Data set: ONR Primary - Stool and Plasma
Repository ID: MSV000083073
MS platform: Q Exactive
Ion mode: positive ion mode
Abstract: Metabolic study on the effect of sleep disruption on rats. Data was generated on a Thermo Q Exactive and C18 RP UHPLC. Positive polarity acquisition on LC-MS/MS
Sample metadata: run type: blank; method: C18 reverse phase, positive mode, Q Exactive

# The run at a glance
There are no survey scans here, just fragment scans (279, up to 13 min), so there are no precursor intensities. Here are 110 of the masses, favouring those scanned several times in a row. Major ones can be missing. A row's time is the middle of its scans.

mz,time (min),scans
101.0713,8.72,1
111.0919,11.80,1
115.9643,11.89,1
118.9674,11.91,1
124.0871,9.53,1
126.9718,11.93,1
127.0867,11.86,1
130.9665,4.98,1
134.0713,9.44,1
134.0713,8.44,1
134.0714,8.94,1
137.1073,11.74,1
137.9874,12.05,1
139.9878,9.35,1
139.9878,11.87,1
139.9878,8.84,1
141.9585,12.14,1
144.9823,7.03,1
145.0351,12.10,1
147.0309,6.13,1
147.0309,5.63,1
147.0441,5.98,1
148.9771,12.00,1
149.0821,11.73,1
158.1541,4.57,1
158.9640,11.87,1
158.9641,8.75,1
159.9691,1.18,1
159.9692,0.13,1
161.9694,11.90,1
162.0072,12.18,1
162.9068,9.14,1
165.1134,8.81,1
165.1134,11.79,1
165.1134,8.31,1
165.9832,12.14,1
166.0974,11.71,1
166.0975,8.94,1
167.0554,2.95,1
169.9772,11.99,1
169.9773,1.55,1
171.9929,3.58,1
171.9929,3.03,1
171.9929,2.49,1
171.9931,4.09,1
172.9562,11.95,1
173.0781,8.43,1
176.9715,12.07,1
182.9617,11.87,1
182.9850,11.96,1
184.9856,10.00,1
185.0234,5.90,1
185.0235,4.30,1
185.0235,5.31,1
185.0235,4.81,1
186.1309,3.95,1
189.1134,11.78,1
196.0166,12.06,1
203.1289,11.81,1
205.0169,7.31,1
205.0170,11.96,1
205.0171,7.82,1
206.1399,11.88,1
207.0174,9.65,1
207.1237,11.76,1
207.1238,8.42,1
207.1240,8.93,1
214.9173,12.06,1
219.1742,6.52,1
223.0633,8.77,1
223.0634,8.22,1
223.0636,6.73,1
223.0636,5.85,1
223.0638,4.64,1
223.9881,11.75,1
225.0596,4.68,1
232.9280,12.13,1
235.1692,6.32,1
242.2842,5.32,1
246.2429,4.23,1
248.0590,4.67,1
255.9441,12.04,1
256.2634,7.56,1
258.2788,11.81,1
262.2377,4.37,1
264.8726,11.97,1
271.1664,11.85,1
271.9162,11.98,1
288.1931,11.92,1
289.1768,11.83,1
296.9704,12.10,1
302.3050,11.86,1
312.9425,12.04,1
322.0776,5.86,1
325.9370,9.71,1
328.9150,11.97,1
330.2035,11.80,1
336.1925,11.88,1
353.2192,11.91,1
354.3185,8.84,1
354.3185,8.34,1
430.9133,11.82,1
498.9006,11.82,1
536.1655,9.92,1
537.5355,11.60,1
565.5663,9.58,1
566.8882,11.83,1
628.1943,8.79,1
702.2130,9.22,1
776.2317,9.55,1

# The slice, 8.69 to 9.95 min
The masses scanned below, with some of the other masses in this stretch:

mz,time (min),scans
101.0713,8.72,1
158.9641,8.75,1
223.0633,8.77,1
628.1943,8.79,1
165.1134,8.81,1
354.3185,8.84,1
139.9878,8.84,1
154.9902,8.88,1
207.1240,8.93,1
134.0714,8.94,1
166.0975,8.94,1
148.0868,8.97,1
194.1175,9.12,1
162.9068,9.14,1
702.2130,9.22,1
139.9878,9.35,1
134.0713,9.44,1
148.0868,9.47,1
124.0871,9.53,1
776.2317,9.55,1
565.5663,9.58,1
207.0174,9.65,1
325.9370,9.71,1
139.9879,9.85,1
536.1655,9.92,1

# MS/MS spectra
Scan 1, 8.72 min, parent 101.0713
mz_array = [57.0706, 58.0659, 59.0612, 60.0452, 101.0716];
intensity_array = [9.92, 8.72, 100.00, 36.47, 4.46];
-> Tentative composition C4H9N2O+. (p = 0.88).
Annotated peaks:
- m/z 58.0659 C3H8N+
- m/z 59.0612 C2H7N2+
- m/z 60.0452 C2H6NO+
- m/z 101.0716 C4H9N2O+ precursor

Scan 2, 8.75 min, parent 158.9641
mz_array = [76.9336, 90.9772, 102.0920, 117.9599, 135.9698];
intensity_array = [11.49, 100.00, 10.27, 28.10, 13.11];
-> Likely salt cluster ion. (p = 0.80)

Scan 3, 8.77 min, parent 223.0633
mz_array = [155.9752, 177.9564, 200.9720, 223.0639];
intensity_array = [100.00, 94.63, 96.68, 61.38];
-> Likely metal adduct ion. (p = 0.56)

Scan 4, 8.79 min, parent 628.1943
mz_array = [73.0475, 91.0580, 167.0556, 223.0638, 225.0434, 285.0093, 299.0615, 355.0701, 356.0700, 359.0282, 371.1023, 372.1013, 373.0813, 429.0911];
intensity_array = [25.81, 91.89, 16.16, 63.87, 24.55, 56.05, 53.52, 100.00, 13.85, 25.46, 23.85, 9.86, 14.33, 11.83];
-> Likely siloxane background ion. (p = 0.95)

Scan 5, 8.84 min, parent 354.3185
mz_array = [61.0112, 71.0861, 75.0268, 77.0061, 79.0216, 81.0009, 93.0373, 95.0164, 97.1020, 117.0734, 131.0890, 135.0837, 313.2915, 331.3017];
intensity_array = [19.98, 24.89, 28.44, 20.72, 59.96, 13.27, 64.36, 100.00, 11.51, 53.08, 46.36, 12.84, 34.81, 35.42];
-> No confident match or formula.

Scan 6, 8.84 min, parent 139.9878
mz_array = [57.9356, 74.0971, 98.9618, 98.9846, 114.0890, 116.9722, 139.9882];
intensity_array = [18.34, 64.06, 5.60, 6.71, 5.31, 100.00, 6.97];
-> Likely inorganic or metal-containing ion. A better scan would help confirm this. (p = 0.78)

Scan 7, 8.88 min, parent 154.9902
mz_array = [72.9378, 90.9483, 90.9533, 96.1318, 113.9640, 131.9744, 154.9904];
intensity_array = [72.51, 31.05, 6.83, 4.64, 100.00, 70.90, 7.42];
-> Likely inorganic or metal-containing ion. (p = 0.80)

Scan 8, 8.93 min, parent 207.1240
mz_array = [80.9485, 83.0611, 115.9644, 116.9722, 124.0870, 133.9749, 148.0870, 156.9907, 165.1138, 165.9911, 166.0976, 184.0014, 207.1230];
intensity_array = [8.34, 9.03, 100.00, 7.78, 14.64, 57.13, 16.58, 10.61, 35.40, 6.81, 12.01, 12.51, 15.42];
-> Composition C10H15N4O+; not identified further. Another ion of the same compound would help confirm this. Some main peaks are unassigned, so the spectrum may be mixed.

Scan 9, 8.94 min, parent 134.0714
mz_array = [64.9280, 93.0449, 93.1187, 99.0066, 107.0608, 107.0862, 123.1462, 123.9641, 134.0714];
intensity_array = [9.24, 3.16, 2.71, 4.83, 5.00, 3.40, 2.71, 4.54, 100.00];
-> Composition C7H8N3+; not identified further. A better scan would help confirm this.

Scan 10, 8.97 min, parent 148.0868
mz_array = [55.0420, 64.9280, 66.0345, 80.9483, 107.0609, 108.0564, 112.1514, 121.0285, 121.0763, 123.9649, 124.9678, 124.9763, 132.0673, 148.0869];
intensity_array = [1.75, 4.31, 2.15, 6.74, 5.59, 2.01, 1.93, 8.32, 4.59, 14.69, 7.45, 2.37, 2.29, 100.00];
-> Tentative composition C8H10N3+.

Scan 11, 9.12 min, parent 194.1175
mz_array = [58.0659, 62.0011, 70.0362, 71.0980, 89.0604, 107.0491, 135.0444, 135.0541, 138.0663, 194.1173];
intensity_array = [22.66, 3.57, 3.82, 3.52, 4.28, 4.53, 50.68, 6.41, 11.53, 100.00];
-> Tentatively (4-carboxyphenyl)methyl-trimethylazanium, C[N+](C)(C)Cc1ccc(C(=O)O)cc1 (C11H16NO2, [M]+). (p = 0.55).
Structure candidates for C11H16NO2 [M]+, most likely first:
- (4-carboxyphenyl)methyl-trimethylazanium, C[N+](C)(C)Cc1ccc(C(=O)O)cc1: 55%
- (3-carboxyphenyl)methyl-trimethylazanium, C[N+](C)(C)Cc1cccc(C(=O)O)c1: 6%
- none of these: 39%
Annotated peaks:
- m/z 58.0659 C3H8N+
- m/z 107.0491 C7H7O+
- m/z 135.0444 C8H7O2+
- m/z 194.1173 C11H16NO2+ precursor

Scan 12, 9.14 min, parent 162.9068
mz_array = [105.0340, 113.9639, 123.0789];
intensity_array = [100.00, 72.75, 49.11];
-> Likely inorganic or metal-containing ion. A better scan would help confirm this. (p = 0.78)

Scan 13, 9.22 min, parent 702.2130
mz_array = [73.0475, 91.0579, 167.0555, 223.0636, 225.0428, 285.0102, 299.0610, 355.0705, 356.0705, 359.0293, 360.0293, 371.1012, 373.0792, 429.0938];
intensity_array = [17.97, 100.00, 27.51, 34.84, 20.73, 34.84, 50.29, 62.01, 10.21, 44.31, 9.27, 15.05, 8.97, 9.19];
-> Likely siloxane background ion. (p = 0.95)

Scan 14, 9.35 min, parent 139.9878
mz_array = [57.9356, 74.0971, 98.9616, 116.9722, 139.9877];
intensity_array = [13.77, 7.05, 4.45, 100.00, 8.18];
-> Likely inorganic or metal-containing ion. A better scan would help confirm this. (p = 0.78)

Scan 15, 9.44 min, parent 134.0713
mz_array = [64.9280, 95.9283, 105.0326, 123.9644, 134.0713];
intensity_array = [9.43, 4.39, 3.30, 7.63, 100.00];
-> Tentative composition C7H8N3+.

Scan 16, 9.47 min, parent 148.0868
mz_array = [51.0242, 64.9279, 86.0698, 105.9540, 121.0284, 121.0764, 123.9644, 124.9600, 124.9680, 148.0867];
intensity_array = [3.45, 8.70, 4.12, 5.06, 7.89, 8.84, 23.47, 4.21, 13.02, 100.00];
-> Tentative composition C8H10N3+. A better scan would help confirm this.

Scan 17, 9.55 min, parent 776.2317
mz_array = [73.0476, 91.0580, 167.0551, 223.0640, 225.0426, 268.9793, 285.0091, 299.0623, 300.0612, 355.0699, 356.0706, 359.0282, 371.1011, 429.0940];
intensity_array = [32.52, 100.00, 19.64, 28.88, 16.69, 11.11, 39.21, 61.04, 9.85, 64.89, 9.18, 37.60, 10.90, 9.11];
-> Likely siloxane background ion. (p = 0.95)

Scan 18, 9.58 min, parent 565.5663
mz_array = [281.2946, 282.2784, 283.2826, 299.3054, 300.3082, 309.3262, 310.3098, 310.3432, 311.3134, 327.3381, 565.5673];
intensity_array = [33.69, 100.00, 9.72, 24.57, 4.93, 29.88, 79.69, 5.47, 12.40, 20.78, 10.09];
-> Composition C36H73N2O2+; not identified further. (p = 1.00). Class: Fatty Acyls.
Annotated peaks:
- m/z 281.2946 C18H37N2+
- m/z 299.3054 C18H39N2O+
- m/z 309.3262 C20H41N2+
- m/z 310.3098 C20H40NO+
- m/z 327.3381 C20H43N2O+
- m/z 565.5673 C36H73N2O2+ precursor

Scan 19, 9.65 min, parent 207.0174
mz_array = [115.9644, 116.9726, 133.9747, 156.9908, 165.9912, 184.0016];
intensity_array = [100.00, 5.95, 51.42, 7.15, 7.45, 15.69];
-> Likely inorganic or metal-containing ion. A better scan would help confirm this. (p = 0.78)

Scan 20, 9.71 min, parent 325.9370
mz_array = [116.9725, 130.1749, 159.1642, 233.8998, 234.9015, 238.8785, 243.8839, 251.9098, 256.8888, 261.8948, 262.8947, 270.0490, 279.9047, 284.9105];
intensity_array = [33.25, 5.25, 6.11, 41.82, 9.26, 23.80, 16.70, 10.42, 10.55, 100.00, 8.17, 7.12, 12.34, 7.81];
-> Likely inorganic or metal-containing ion. (p = 0.80)

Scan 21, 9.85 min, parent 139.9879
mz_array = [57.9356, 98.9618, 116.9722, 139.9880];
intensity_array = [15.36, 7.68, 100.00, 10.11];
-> Likely inorganic or metal-containing ion. (p = 0.80)

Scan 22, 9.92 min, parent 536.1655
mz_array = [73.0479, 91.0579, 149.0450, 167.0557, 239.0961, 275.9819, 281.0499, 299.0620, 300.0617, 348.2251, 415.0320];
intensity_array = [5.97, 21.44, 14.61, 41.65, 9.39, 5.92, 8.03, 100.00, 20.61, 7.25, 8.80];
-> Likely siloxane background ion. (p = 0.95)

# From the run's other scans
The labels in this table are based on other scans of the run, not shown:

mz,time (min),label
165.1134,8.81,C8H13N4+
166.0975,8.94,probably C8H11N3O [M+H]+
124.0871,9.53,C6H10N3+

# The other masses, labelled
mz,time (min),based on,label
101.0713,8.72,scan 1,tentatively C4H9N2O+
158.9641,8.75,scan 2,probably a salt cluster ion
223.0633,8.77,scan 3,probably a metal adduct ion
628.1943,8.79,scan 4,probably a siloxane background ion
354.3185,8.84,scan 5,unknown
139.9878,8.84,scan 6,probably an inorganic or metal-containing ion
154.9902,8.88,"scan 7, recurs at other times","probably an inorganic or metal-containing ion (perhaps background, or a peak's tail)"
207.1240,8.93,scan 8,probably C10H15N4O+ (the spectrum may be mixed)
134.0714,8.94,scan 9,probably C7H8N3+
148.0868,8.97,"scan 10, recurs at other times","tentatively C8H10N3+ (perhaps background, or a peak's tail)"
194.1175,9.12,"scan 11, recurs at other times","tentatively (4-carboxyphenyl)methyl-trimethylazanium, C11H16NO2 [M]+, usually a lab contaminant (perhaps background, or a peak's tail)"
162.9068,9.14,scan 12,probably an inorganic or metal-containing ion
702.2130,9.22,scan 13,probably a siloxane background ion
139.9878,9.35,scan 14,probably an inorganic or metal-containing ion
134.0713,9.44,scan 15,tentatively C7H8N3+
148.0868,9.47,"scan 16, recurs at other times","tentatively C8H10N3+ (perhaps background, or a peak's tail)"
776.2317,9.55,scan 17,probably a siloxane background ion
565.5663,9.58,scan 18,C36H73N2O2+
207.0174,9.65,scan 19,probably an inorganic or metal-containing ion
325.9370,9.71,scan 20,probably an inorganic or metal-containing ion
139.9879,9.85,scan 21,probably an inorganic or metal-containing ion
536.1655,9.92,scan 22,probably a siloxane background ion